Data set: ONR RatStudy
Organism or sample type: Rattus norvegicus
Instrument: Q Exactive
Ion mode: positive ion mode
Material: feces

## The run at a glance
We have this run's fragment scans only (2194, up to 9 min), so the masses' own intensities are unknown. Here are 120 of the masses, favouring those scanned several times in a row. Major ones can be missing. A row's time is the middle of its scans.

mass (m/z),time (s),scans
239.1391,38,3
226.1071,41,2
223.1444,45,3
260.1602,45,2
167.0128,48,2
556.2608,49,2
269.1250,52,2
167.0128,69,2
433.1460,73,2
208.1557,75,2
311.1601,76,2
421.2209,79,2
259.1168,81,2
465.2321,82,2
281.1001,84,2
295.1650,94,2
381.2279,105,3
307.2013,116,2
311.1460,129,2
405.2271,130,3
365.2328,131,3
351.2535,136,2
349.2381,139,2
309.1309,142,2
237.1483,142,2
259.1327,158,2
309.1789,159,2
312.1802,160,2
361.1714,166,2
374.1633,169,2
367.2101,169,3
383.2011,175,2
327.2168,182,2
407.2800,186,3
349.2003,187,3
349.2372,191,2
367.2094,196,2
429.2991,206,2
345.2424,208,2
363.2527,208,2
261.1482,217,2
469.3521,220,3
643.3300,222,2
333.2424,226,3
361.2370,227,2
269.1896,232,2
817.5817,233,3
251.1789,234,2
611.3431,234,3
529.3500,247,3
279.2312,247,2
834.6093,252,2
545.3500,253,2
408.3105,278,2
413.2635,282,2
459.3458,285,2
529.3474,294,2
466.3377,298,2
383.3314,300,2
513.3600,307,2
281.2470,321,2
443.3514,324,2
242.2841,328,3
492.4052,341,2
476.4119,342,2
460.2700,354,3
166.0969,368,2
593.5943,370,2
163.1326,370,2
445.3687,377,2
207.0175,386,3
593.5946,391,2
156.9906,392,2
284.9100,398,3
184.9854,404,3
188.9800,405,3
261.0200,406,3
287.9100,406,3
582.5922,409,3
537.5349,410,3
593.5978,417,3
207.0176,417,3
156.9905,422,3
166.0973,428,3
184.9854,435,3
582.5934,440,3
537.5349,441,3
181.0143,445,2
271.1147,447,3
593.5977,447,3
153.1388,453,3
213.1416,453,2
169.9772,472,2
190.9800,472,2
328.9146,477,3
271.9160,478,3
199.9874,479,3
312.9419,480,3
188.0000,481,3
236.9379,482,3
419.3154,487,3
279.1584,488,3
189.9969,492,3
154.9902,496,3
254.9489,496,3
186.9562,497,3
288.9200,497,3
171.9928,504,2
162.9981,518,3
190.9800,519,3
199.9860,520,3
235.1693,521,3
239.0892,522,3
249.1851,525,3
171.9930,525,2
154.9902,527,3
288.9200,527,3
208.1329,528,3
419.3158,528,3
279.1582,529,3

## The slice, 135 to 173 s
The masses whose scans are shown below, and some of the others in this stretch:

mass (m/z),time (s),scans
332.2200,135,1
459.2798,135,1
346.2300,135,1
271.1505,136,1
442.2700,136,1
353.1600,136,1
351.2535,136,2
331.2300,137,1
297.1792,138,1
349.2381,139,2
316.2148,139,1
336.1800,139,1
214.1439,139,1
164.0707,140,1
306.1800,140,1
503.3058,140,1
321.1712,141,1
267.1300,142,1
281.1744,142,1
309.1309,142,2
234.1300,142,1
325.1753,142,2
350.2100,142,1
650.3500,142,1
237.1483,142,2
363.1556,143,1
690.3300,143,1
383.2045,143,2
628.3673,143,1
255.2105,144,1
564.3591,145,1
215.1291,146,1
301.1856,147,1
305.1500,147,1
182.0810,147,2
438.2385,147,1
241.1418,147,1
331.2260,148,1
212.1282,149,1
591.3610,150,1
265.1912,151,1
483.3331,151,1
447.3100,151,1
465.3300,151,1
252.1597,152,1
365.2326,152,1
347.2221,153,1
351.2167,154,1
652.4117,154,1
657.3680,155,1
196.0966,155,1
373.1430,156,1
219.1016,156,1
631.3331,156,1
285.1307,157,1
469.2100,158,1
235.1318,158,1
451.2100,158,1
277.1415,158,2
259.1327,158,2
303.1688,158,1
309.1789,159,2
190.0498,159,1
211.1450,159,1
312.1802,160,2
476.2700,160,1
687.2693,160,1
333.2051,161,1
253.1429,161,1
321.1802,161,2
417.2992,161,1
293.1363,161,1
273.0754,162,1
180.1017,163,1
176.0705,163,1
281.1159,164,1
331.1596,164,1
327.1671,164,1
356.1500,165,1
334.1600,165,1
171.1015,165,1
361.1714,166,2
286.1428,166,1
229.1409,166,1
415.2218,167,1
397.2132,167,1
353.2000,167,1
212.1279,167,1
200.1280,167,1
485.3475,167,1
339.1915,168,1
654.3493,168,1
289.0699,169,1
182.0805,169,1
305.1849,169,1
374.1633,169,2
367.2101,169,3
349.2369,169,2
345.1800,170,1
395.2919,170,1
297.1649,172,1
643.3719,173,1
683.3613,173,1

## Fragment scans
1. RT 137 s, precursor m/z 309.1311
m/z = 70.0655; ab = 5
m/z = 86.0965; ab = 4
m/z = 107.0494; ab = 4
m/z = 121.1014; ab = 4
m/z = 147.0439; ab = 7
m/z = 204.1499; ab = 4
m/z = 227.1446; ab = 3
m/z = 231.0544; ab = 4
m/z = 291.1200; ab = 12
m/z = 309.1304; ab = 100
Mass differences fit H2O to 291.1200. Low-mass fragments fit 86.0965 C5H12N+, 70.0655 C4H8N+.

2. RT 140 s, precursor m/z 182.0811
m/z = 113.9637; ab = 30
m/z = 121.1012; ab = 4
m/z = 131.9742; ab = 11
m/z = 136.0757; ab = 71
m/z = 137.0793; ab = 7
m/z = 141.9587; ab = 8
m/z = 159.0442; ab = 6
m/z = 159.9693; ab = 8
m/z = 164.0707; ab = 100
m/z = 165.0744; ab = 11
C9H12NO3+; most likely C9H11NO3 as [M+H]+. No structure assigned.
Peak formulas, by exact mass: 164.0707 C9H10NO2+ (H2O lost) | 136.0757 C8H10NO+ (CH2O2 lost)

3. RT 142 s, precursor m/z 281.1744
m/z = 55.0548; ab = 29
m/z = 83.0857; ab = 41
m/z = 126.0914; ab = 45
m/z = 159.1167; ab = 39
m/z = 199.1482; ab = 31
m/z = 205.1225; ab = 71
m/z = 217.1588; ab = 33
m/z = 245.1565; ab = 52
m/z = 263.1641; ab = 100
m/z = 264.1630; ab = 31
Mass differences fit H2O to 263.1641, CH2O2 + H2O to 217.1588. Low-mass fragments fit 159.1167 C12H15+, 83.0857 C6H11+, 55.0548 C4H7+.

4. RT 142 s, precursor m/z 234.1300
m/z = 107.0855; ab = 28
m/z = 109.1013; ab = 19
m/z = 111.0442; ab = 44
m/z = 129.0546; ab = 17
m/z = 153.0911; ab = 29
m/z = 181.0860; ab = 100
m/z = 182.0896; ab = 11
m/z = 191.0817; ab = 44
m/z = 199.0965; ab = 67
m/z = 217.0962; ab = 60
Low-mass fragments fit 109.1013 C8H13+, 107.0855 C8H11+.

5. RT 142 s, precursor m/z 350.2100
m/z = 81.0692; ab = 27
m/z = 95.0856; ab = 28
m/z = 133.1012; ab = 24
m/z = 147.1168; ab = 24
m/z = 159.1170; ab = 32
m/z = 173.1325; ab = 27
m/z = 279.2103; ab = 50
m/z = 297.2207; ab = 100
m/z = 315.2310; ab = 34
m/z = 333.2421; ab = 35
Tentative composition C18H28N3O4+. A better scan would help confirm this.
Peak formulas, by exact mass: 173.1325 C13H17+ (C5H11N3O4 lost) | 159.1170 C12H15+ (C6H13N3O4 lost) | 147.1168 C11H15+ | 133.1012 C10H13+ | 95.0856 C7H11+ | 81.0692 C6H9+

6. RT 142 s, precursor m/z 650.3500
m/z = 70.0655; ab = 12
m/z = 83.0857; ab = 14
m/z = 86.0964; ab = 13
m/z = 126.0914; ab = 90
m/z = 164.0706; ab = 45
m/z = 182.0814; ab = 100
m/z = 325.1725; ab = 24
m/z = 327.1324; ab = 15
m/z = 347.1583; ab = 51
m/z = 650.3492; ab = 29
C28H49N7NaO9+; most likely C28H49N7O9 as [M+Na]+. No structure assigned. Class: Polypeptides. This ion alone may not settle the call.
Peak formulas, by exact mass: 650.3492 C28H49N7NaO9+ (precursor) | 182.0814 C9H12NO3+ | 164.0706 C9H10NO2+ | 126.0914 C7H12NO+ | 86.0964 C5H12N+ | 83.0857 C6H11+ | 70.0655 C4H8N+

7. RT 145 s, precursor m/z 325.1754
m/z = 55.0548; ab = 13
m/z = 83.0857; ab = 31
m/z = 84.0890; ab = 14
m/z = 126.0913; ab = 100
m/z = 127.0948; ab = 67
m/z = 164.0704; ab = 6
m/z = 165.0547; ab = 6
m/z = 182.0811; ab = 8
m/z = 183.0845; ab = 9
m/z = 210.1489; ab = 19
Tentative composition C16H25N2O5+. The call may need more than this one scan.
Peak formulas, by exact mass: 210.1489 C12H20NO2+ (C4H5NO3 lost) | 182.0811 C9H12NO3+ (C7H13NO2 lost) | 165.0547 C9H9O3+ (C7H16N2O2 lost) | 164.0704 C9H10NO2+ (C7H15NO3 lost) | 126.0913 C7H12NO+ (C9H13NO4 lost) | 83.0857 C6H11+ | 55.0548 C4H7+

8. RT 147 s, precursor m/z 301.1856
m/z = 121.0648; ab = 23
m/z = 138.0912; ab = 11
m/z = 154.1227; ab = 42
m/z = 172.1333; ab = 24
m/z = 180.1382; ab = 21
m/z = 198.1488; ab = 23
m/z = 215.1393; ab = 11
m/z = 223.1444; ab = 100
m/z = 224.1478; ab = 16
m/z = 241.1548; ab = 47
Unassigned.

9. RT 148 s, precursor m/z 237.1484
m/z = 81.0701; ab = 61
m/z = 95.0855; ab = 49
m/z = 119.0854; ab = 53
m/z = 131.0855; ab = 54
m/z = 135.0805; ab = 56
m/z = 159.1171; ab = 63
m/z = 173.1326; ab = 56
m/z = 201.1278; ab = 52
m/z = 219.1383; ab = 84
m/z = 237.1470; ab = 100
Mass differences fit H2O to 219.1383, 2 H2O to 201.1278, CH2O2 + H2O to 173.1326. Low-mass fragments fit 173.1326 C13H17+, 159.1171 C12H15+, 131.0855 C10H11+, 119.0854 C9H11+, 95.0855 C7H11+, 81.0701 C6H9+.

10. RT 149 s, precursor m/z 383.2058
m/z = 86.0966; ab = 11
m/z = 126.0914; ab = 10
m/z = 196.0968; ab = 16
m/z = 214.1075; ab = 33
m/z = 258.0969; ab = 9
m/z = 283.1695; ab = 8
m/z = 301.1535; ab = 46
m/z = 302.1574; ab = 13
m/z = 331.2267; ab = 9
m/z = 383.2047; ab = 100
Ranked ion formulas (unconfirmed): C14H32N4O6P+, score 0.10. Low-mass fragments fit 86.0966 C5H12N+.

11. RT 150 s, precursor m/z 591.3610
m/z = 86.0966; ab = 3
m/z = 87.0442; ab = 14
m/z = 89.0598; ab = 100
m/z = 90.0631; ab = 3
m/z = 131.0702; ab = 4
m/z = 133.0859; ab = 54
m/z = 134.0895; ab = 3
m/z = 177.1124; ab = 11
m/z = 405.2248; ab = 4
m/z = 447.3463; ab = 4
Tentative: HO-PEG13-OH (C26H54O14, [M+H]+), O(CCO)CCOCCOCCOCCOCCOCCOCCOCCOCCOCCOCCOCCO, or a close isomer.
Peak formulas, by exact mass: 177.1124 C8H17O4+ | 133.0859 C6H13O3+ | 131.0702 C6H11O3+ | 89.0598 C4H9O2+ | 87.0442 C4H7O2+

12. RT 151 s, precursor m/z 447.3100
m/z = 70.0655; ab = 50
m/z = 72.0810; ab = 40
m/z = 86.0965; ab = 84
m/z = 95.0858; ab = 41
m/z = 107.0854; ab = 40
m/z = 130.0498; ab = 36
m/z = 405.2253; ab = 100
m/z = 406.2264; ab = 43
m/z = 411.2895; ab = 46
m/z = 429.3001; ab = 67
Mass differences fit H2O to 429.3001, 2 H2O to 411.2895. Low-mass fragments fit 130.0498 C5H8NO3+, 107.0854 C8H11+, 95.0858 C7H11+, 86.0965 C5H12N+, 72.0810 C4H10N+, 70.0655 C4H8N+.

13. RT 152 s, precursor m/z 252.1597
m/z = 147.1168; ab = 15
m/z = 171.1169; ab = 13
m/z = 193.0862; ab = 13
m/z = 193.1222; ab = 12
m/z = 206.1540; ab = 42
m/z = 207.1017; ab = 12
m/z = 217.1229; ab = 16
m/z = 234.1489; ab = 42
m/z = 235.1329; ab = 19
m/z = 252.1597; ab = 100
Ion formula C14H22NO3+; adduct and structure open.
Peak formulas, by exact mass: 252.1597 C14H22NO3+ (precursor) | 235.1329 C14H19O3+ (NH3 lost) | 234.1489 C14H20NO2+ (H2O lost) | 217.1229 C14H17O2+ (H2O + NH3 lost) | 207.1017 C12H15O3+ (C2H7N lost) | 206.1540 C13H20NO+ (CH2O2 lost) | 193.1222 C12H17O2+ (C2H5NO lost) | 193.0862 C11H13O3+ (C3H9N lost) | 171.1169 C13H15+ | 147.1168 C11H15+ (C3H7NO3 lost)

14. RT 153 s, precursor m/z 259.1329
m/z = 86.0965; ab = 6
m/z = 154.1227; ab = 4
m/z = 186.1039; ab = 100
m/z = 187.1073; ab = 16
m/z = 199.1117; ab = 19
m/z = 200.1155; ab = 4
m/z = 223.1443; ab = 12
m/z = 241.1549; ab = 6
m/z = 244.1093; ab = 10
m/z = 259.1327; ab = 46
C16H19O3+; most likely C16H18O3 as [M+H]+. No structure assigned.
Peak formulas, by exact mass: 259.1327 C16H19O3+ (precursor) | 199.1117 C14H15O+ (C2H4O2 lost) | 186.1039 C13H14O+•

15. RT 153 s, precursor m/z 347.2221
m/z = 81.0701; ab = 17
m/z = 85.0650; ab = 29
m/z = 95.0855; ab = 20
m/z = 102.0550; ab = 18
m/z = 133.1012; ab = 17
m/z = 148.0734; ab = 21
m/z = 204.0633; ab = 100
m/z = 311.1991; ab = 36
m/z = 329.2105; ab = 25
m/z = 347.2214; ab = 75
C21H31O4+; most likely C21H30O4 as [M+H]+. No structure assigned.
Candidates for C21H30O4 [M+H]+, with the chance of each: 9% CC12CCC(O)CC1=CCC1C2C(=O)CC2(C)C(C(=O)CO)CCC12 | 6% CC12CCC(O)CC1=CCC1C2CCC2(C)C3C4COC12OC3CO4 | 85% something else
Peak formulas, by exact mass: 347.2214 C21H31O4+ (precursor) | 329.2105 C21H29O3+ (H2O lost) | 311.1991 C21H27O2+ (2 H2O lost) | 133.1012 C10H13+ | 95.0855 C7H11+ | 85.0650 C5H9O+ | 81.0701 C6H9+

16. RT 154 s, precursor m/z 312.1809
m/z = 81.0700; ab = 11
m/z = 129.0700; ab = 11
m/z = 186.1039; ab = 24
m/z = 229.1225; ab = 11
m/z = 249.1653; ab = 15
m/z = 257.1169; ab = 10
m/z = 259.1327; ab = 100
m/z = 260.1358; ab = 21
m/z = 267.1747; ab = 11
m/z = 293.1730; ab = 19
Tentative composition C16H26NO5+. The call may need more than this one scan.
Peak formulas, by exact mass: 259.1327 C16H19O3+ (2 H2O + NH3 lost) | 229.1225 C15H17O2+ | 186.1039 C13H14O+• | 129.0700 C10H9+ | 81.0700 C6H9+

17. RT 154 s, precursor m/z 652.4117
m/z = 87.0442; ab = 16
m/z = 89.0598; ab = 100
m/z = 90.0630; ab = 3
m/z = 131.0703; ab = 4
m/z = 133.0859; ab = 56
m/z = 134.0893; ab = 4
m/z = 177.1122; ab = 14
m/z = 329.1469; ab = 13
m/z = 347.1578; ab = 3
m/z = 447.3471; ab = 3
Tentative: HO-PEG14-OH (C28H58O15, [M+NH4]+), OCCOCCOCCOCCOCCOCCOCCOCCOCCOCCOCCOCCOCCOCCO, or a close isomer.
Peak formulas, by exact mass: 177.1122 C8H17O4+ | 133.0859 C6H13O3+ | 131.0703 C6H11O3+ | 89.0598 C4H9O2+ | 87.0442 C4H7O2+

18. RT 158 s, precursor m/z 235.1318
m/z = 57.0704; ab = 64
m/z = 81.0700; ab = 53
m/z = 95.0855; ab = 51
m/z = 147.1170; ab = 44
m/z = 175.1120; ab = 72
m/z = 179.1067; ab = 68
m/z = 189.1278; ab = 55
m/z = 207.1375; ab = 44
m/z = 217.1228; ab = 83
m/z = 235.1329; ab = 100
Formula only (level 4): ion C14H19O3+; adduct uncertain.
Peak formulas, by exact mass: 235.1329 C14H19O3+ (precursor) | 217.1228 C14H17O2+ (H2O lost) | 207.1375 C13H19O2+ (CO lost) | 189.1278 C13H17O+ (CH2O2 lost) | 179.1067 C11H15O2+ (C3H4O lost) | 175.1120 C12H15O+ (C2H4O2 lost) | 147.1170 C11H15+ (C3H4O3 lost) | 95.0855 C7H11+ (C7H8O3 lost) | 81.0700 C6H9+ (C8H10O3 lost) | 57.0704 C4H9+ (C10H10O3 lost)

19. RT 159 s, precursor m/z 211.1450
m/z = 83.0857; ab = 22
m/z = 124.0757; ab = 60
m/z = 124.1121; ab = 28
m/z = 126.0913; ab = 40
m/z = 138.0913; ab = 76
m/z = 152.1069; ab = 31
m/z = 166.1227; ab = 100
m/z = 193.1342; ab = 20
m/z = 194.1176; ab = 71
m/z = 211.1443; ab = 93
Ion formula C11H19N2O2+; adduct and structure open.
Peak formulas, by exact mass: 211.1443 C11H19N2O2+ (precursor) | 194.1176 C11H16NO2+ (NH3 lost) | 193.1342 C11H17N2O+ (H2O lost) | 166.1227 C10H16NO+ (CH3NO lost) | 152.1069 C9H14NO+ (C2H5NO lost) | 138.0913 C8H12NO+ (C3H7NO lost) | 126.0913 C7H12NO+ (C4H7NO lost) | 124.1121 C8H14N+ (C3H5NO2 lost) | 124.0757 C7H10NO+ (C4H9NO lost) | 83.0857 C6H11+ (C5H8N2O2 lost)

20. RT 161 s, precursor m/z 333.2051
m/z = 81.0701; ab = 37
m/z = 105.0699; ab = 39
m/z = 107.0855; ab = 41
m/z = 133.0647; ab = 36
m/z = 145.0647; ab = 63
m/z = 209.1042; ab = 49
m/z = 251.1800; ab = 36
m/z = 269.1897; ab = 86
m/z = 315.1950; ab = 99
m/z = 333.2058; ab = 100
C20H29O4+; most likely C20H28O4 as [M+H]+. No structure assigned.
Candidates for C20H28O4 [M+H]+, with the chance of each: 18% Marrubiin, CC1CC2OC(=O)C3(C)CCCC(C)(C23)C1(O)CCc1ccoc1 | 82% something else
Peak formulas, by exact mass: 333.2058 C20H29O4+ (precursor) | 315.1950 C20H27O3+ (H2O lost) | 269.1897 C19H25O+ (CH2O2 + H2O lost) | 251.1800 C19H23+ | 145.0647 C10H9O+ (C10H20O3 lost) | 133.0647 C9H9O+ | 107.0855 C8H11+ | 105.0699 C8H9+ | 81.0701 C6H9+

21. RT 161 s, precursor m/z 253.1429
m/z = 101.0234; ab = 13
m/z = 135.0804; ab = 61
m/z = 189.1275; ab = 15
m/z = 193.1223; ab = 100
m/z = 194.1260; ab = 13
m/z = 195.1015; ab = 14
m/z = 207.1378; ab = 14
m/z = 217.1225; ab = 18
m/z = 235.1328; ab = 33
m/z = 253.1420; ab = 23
C14H21O4+; most likely C14H20O4 as [M+H]+. No structure assigned.
Peak formulas, by exact mass: 253.1420 C14H21O4+ (precursor) | 235.1328 C14H19O3+ (H2O lost) | 217.1225 C14H17O2+ (2 H2O lost) | 207.1378 C13H19O2+ (CH2O2 lost) | 195.1015 C11H15O3+ (C3H6O lost) | 193.1223 C12H17O2+ (C2H4O2 lost) | 189.1275 C13H17O+ (CH2O2 + H2O lost) | 135.0804 C9H11O+ (C5H10O3 lost) | 101.0234 C4H5O3+ (C10H16O lost)

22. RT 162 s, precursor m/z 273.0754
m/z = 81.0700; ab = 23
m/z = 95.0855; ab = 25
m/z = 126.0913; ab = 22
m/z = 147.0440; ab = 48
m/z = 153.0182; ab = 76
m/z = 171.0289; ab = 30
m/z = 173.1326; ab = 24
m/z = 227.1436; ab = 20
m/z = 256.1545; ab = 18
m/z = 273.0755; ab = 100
Tentative composition C15H13O5+.

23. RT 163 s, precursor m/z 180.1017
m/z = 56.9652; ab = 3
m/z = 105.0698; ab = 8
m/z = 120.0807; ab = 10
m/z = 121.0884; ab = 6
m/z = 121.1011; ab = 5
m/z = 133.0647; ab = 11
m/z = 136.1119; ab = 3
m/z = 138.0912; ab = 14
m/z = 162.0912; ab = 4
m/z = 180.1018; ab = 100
Ion formula C10H14NO2+; adduct and structure open.
Peak formulas, by exact mass: 180.1018 C10H14NO2+ (precursor) | 162.0912 C10H12NO+ (H2O lost) | 138.0912 C8H12NO+ (C2H2O lost) | 136.1119 C9H14N+ (CO2 lost) | 133.0647 C9H9O+ (CH5NO lost) | 120.0807 C8H10N+ (C2H4O2 lost) | 105.0698 C8H9+ (C2H5NO2 lost)

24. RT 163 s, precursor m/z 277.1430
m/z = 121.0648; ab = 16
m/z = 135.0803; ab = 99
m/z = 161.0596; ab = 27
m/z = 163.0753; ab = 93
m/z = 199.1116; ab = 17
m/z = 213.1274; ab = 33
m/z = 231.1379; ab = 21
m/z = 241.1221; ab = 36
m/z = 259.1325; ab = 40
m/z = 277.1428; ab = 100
Ion formula C16H21O4+; adduct and structure open.
Peak formulas, by exact mass: 277.1428 C16H21O4+ (precursor) | 259.1325 C16H19O3+ (H2O lost) | 241.1221 C16H17O2+ (2 H2O lost) | 231.1379 C15H19O2+ (CH2O2 lost) | 213.1274 C15H17O+ (CH2O2 + H2O lost) | 199.1116 C14H15O+ (C2H6O3 lost) | 163.0753 C10H11O2+ (C6H10O2 lost) | 161.0596 C10H9O2+ (C6H12O2 lost) | 135.0803 C9H11O+ (C7H10O3 lost) | 121.0648 C8H9O+ (C8H12O3 lost)

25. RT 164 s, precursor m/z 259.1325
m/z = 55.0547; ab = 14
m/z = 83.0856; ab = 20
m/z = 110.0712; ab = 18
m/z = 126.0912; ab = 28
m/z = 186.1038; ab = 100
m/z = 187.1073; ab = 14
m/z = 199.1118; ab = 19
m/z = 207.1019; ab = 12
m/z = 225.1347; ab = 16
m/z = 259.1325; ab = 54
Tentative composition C16H19O3+.
Peak formulas, by exact mass: 259.1325 C16H19O3+ (precursor) | 207.1019 C12H15O3+ (C4H4 lost) | 199.1118 C14H15O+ (C2H4O2 lost) | 186.1038 C13H14O+• | 83.0856 C6H11+ (C10H8O3 lost) | 55.0547 C4H7+

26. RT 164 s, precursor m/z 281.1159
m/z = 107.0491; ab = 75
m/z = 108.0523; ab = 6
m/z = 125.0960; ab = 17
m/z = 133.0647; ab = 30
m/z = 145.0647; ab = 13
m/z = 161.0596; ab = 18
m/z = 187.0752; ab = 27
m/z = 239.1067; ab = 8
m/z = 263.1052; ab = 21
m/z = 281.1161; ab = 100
Ion formula C18H17O3+; adduct and structure open.
Candidates, with the chance of each: 24% Enterolactone, O=C1OCC(Cc2cccc(O)c2)C1Cc1cccc(O)c1 as [M+H-H2O]+ | 9% O=CC(=Cc1ccc(O)cc1)CC=Cc1ccc(O)cc1 as [M+H]+ | 67% something else
Peak formulas, by exact mass: 281.1161 C18H17O3+ (precursor) | 263.1052 C18H15O2+ (H2O lost) | 239.1067 C16H15O2+ (C2H2O lost) | 187.0752 C12H11O2+ (C6H6O lost) | 161.0596 C10H9O2+ (C8H8O lost) | 145.0647 C10H9O+ (C8H8O2 lost) | 133.0647 C9H9O+ (C9H8O2 lost) | 107.0491 C7H7O+ (C11H10O2 lost)

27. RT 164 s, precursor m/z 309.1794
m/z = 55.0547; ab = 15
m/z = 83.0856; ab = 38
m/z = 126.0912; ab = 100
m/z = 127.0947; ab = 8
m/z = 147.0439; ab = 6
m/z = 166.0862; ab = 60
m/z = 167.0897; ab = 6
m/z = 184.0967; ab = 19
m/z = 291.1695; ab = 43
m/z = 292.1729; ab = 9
Ranked ion formulas (unconfirmed): C16H25N2O4+, score 0.87. The first would be C16H24N2O4 as [M+H]+. Under C16H25N2O4+: assigned product ions: 291.1695 C16H23N2O3+, 184.0967 C9H14NO3+, 166.0862 C9H12NO2+, 147.0439 C9H7O2+, 126.0912 C7H12NO+, 83.0856 C6H11+, 55.0547 C4H7+. Mass differences fit H2O to 291.1695.

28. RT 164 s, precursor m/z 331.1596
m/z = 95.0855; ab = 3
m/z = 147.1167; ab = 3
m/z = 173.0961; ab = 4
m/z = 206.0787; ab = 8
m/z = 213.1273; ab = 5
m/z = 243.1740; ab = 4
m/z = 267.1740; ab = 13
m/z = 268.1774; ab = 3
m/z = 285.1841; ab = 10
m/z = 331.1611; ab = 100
Low-mass fragments fit 147.1167 C11H15+, 95.0855 C7H11+.

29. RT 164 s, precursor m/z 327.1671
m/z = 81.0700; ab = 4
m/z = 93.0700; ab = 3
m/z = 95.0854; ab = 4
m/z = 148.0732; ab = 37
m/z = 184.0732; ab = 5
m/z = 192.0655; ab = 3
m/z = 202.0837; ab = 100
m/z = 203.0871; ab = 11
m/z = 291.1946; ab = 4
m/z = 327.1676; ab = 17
Tentative composition C17H24N2NaO3+. This ion alone may not settle the call.
Peak formulas, by exact mass: 327.1676 C17H24N2NaO3+ (precursor) | 202.0837 C10H13NNaO2+ (C7H11NO lost) | 148.0732 C7H11NNaO+ (C10H13NO2 lost)

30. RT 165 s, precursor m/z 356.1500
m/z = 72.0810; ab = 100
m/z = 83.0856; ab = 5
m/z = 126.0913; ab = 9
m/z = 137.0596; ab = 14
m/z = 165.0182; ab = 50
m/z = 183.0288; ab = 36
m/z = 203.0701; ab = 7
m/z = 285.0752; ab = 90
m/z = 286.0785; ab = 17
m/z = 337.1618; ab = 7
C20H22NO5+; most likely C20H21NO5 as [M+H]+. No structure assigned.
Peak formulas, by exact mass: 285.0752 C16H13O5+ (C4H9N lost) | 203.0701 C12H11O3+ (C8H11NO2 lost) | 183.0288 C8H7O5+ (C12H15N lost) | 165.0182 C8H5O4+ (C12H17NO lost) | 137.0596 C8H9O2+ | 126.0913 C7H12NO+ | 83.0856 C6H11+ | 72.0810 C4H10N+

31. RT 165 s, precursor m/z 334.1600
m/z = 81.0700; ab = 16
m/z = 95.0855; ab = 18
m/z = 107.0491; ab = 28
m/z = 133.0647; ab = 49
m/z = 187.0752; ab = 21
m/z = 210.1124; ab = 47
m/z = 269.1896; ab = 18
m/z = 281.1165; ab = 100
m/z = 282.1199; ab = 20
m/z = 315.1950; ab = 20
Reads as metal adduct ion.

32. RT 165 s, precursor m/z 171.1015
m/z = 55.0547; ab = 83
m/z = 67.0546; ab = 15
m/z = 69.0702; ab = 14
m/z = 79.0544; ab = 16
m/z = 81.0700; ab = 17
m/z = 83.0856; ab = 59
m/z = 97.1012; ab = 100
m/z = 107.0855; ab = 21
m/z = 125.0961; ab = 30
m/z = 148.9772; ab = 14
Ion formula C9H15O3+; adduct and structure open. Class: Lactones.
Peak formulas, by exact mass: 125.0961 C8H13O+ (CH2O2 lost) | 107.0855 C8H11+ (CH2O2 + H2O lost) | 97.1012 C7H13+ (C2H2O3 lost) | 83.0856 C6H11+ (C3H4O3 lost) | 81.0700 C6H9+ (C3H6O3 lost) | 79.0544 C6H7+ (C3H8O3 lost) | 69.0702 C5H9+ (C4H6O3 lost) | 67.0546 C5H7+ (C4H8O3 lost) | 55.0547 C4H7+ (C5H8O3 lost)

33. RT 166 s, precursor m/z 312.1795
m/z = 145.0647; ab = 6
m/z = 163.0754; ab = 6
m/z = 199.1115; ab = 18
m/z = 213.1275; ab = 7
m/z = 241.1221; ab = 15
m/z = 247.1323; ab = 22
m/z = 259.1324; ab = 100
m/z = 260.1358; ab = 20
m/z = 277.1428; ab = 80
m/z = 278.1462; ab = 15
Tentative composition C16H26NO5+.
Peak formulas, by exact mass: 277.1428 C16H21O4+ (H2O + NH3 lost) | 259.1324 C16H19O3+ (2 H2O + NH3 lost) | 247.1323 C15H19O3+ | 241.1221 C16H17O2+ | 213.1275 C15H17O+ | 199.1115 C14H15O+ | 163.0754 C10H11O2+ (C6H15NO3 lost) | 145.0647 C10H9O+

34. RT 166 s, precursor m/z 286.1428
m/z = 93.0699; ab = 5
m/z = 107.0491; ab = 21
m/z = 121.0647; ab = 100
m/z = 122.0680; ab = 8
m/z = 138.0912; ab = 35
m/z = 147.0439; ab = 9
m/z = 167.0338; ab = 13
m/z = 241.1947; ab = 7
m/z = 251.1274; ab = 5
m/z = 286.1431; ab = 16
Tentatively 3-(4-hydroxyphenyl)-N-[2-(4-hydroxyphenyl)ethyl]propanamide, O=C(CCc1ccc(O)cc1)NCCc1ccc(O)cc1 (C17H19NO3, [M+H]+). Class: Phenols.
Candidates for C17H19NO3 [M+H]+, with the chance of each: 69% 3-(4-hydroxyphenyl)-N-[2-(4-hydroxyphenyl)ethyl]propanamide, O=C(CCc1ccc(O)cc1)NCCc1ccc(O)cc1 | 31% something else
Peak formulas, by exact mass: 286.1431 C17H20NO3+ (precursor) | 147.0439 C9H7O2+ (C8H13NO lost) | 138.0912 C8H12NO+ (C9H8O2 lost) | 121.0647 C8H9O+ (C9H11NO2 lost) | 107.0491 C7H7O+ (C10H13NO2 lost) | 93.0699 C7H9+ (C10H11NO3 lost)

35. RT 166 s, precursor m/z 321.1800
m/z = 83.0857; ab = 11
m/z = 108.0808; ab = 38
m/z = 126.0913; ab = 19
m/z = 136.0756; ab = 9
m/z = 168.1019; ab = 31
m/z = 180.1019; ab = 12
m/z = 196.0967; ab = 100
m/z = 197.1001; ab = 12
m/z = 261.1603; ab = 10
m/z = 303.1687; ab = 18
Tentative composition C17H25N2O4+.
Peak formulas, by exact mass: 303.1687 C17H23N2O3+ (H2O lost) | 261.1603 C15H21N2O2+ (C2H4O2 lost) | 196.0967 C10H14NO3+ (C7H11NO lost) | 180.1019 C10H14NO2+ (C7H11NO2 lost) | 168.1019 C9H14NO2+ (C8H11NO2 lost) | 136.0756 C8H10NO+ (C9H15NO3 lost) | 126.0913 C7H12NO+ (C10H13NO3 lost) | 108.0808 C7H10N+ | 83.0857 C6H11+

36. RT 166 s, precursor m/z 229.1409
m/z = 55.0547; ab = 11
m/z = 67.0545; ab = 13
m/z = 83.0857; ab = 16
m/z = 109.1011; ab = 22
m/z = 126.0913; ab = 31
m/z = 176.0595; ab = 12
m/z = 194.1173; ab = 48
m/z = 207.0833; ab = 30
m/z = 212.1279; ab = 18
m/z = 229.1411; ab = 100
Ion formula C10H22NaO4+; adduct and structure open. This ion alone may not settle the call.

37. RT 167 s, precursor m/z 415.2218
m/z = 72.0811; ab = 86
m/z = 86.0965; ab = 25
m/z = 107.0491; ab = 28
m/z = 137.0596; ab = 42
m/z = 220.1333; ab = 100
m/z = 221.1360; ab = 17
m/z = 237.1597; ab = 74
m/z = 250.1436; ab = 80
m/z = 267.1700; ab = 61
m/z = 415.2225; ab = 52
C23H31N2O5+; most likely C23H30N2O5 as [M+H]+. No structure assigned. Class: Phenols.
Candidates for C23H30N2O5 [M+H]+, with the chance of each: 21% COc1cc(CCC(=O)NCCCCNC(=O)CCc2ccc(O)cc2)ccc1O (in silico) | 79% something else
Peak formulas, by exact mass: 415.2225 C23H31N2O5+ (precursor) | 267.1700 C14H23N2O3+ (C9H8O2 lost) | 250.1436 C14H20NO3+ (C9H11NO2 lost) | 237.1597 C13H21N2O2+ (C10H10O3 lost) | 220.1333 C13H18NO2+ (C10H13NO3 lost) | 137.0596 C8H9O2+ | 107.0491 C7H7O+ | 86.0965 C5H12N+ | 72.0811 C4H10N+

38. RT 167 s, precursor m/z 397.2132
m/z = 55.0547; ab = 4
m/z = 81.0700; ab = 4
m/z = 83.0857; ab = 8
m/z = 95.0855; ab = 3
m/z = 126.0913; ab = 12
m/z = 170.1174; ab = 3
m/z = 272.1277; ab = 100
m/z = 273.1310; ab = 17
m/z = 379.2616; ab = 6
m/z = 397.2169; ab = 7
Tentative composition C23H29N2O4+.
Peak formulas, by exact mass: 272.1277 C16H18NO3+ (C7H11NO lost) | 126.0913 C7H12NO+ | 83.0857 C6H11+ | 81.0700 C6H9+ | 55.0547 C4H7+

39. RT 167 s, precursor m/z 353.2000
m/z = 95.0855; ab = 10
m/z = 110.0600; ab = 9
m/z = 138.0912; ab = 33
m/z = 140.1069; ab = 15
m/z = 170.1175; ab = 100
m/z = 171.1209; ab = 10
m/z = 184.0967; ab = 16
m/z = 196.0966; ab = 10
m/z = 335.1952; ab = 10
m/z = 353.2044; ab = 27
Low-mass fragments fit 95.0855 C7H11+.

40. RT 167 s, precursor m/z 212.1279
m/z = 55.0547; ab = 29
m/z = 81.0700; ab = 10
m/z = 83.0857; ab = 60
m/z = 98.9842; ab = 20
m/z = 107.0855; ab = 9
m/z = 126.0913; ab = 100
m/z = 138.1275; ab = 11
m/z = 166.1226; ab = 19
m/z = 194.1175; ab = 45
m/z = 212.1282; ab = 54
Ion formula C11H18NO3+; adduct and structure open.
Peak formulas, by exact mass: 212.1282 C11H18NO3+ (precursor) | 194.1175 C11H16NO2+ (H2O lost) | 166.1226 C10H16NO+ (CH2O2 lost) | 138.1275 C9H16N+ (C2H2O3 lost) | 126.0913 C7H12NO+ (C4H6O2 lost) | 107.0855 C8H11+ (C3H7NO3 lost) | 83.0857 C6H11+ (C5H7NO3 lost) | 81.0700 C6H9+ (C5H9NO3 lost) | 55.0547 C4H7+ (C7H11NO3 lost)

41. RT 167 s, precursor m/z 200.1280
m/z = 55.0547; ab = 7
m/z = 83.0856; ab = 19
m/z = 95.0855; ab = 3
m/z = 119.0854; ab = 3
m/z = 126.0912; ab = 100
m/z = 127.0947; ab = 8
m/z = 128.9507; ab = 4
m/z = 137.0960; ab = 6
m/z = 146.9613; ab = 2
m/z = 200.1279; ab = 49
C10H18NO3+; most likely C10H17NO3 as [M+H]+. No structure assigned.
Peak formulas, by exact mass: 200.1279 C10H18NO3+ (precursor) | 137.0960 C9H13O+ (CH5NO2 lost) | 126.0912 C7H12NO+ (C3H6O2 lost) | 83.0856 C6H11+ (C4H7NO3 lost) | 55.0547 C4H7+ (C6H11NO3 lost)

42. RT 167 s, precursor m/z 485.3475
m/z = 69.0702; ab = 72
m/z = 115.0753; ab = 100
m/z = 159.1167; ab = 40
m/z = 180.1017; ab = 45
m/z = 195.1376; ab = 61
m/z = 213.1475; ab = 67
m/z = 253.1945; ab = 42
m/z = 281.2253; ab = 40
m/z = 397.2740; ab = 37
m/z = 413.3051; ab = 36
Low-mass fragments fit 159.1167 C12H15+, 69.0702 C5H9+.

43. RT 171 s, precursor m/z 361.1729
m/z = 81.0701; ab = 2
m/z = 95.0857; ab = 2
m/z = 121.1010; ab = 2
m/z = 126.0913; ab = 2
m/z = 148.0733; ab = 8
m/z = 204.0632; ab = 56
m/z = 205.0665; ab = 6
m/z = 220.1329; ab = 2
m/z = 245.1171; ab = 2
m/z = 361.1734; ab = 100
Tentative composition C17H26N2NaO5+. This ion alone may not settle the call.
Peak formulas, by exact mass: 361.1734 C17H26N2NaO5+ (precursor) | 220.1329 C13H18NO2+ (C4H8NNaO3 lost) | 204.0632 C9H11NNaO3+ (C8H15NO2 lost) | 148.0733 C7H11NNaO+ | 95.0857 C7H11+ | 81.0701 C6H9+

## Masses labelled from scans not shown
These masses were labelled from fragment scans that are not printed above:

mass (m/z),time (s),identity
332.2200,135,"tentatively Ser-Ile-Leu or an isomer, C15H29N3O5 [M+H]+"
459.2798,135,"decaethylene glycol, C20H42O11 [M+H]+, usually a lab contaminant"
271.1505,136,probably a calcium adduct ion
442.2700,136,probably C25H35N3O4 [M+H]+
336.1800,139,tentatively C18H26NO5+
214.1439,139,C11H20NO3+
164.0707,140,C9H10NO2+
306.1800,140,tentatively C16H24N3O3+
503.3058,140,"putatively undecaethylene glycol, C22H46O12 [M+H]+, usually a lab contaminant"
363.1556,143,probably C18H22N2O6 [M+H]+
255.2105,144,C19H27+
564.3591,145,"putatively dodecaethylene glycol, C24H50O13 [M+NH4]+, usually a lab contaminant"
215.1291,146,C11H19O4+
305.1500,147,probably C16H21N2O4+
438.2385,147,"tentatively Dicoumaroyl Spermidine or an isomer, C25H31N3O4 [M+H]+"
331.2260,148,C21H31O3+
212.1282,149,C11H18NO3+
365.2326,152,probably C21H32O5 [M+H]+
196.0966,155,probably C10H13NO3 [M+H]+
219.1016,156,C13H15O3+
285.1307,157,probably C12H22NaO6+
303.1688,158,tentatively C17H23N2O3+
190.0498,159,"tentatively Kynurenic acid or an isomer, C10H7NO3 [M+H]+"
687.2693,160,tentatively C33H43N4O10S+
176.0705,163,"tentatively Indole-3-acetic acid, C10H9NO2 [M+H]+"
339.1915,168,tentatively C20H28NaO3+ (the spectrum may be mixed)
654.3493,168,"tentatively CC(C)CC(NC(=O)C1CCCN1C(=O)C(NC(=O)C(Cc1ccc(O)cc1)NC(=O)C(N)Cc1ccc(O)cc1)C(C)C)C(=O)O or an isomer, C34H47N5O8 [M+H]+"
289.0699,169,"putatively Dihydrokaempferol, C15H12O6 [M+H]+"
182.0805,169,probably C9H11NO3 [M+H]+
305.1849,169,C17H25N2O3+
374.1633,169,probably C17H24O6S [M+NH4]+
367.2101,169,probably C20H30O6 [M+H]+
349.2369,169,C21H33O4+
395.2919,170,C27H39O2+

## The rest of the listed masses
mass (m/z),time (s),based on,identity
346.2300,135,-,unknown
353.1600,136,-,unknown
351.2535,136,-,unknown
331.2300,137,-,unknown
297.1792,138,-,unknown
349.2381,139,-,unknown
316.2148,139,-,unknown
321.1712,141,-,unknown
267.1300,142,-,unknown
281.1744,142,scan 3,unknown
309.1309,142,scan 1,unknown
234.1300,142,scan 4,unknown
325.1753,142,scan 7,tentatively C16H25N2O5+
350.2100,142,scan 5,tentatively C18H28N3O4+
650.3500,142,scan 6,probably C28H49N7O9 [M+Na]+
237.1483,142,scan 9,unknown
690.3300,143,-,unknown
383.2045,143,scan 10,unknown
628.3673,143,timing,probably [M+H]+ of the molecule that gives 650.3500 (C28H49N7O9)
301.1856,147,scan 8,unknown
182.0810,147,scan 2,probably C9H11NO3 [M+H]+
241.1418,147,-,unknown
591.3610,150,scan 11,"tentatively HO-PEG13-OH or an isomer, C26H54O14 [M+H]+, usually a lab contaminant"
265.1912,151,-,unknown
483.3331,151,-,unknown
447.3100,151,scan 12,unknown
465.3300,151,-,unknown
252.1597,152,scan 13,C14H22NO3+
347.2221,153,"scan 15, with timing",probably [M+H-H2O]+ of the molecule that gives 365.2326 (C21H32O5)
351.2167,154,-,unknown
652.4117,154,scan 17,"tentatively HO-PEG14-OH or an isomer, C28H58O15 [M+NH4]+, usually a lab contaminant"
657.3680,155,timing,"probably [M+Na]+ of the molecule that gives 652.4117 (tentatively HO-PEG14-OH or an isomer), usually a lab contaminant"
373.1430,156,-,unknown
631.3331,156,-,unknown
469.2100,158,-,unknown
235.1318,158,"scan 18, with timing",probably [M+H-H2O]+ of the molecule that gives 253.1429 (C14H20O4)
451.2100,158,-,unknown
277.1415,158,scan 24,C16H21O4+
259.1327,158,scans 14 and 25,probably C16H18O3 [M+H]+
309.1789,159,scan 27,unknown
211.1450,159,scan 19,C11H19N2O2+
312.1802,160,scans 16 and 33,tentatively C16H26NO5+
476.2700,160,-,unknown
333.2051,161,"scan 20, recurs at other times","probably C20H28O4 [M+H]+ (perhaps background, or a peak's tail)"
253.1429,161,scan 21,probably C14H20O4 [M+H]+
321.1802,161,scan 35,tentatively C17H25N2O4+
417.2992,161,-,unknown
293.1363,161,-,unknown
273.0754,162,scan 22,tentatively C15H13O5+
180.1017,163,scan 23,C10H14NO2+
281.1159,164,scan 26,C18H17O3+
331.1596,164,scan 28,unknown
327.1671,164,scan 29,tentatively C17H24N2NaO3+
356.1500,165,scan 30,probably C20H21NO5 [M+H]+
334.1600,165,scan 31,probably a metal adduct ion
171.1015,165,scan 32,C9H15O3+
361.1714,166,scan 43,tentatively C17H26N2NaO5+
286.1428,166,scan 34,"tentatively 3-(4-hydroxyphenyl)-N-[2-(4-hydroxyphenyl)ethyl]propanamide, C17H19NO3 [M+H]+"
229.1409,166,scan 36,probably C10H22NaO4+
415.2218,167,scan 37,probably C23H30N2O5 [M+H]+
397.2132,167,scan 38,tentatively C23H29N2O4+
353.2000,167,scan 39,unknown
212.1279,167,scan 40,C11H18NO3+
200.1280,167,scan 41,probably C10H17NO3 [M+H]+
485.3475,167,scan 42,unknown
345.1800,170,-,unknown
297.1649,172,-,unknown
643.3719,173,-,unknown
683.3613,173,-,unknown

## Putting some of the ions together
- At 142 s, 2 masses probably come from one molecule, C28H49N7O9: 650.3500 [M+Na]+ and 628.3673 [M+H]+.
- At 152 s, 2 masses probably come from one molecule, C21H32O5: 365.2326 [M+H]+ and 347.2221 [M+H-H2O]+.
- At 154 s, 2 masses probably come from one molecule, tentatively HO-PEG14-OH or an isomer (C28H58O15), usually a lab contaminant: 652.4117 [M+NH4]+ and 657.3680 [M+Na]+.
- At 161 s, 2 masses probably come from one molecule, C14H20O4: 253.1429 [M+H]+ and 235.1318 [M+H-H2O]+.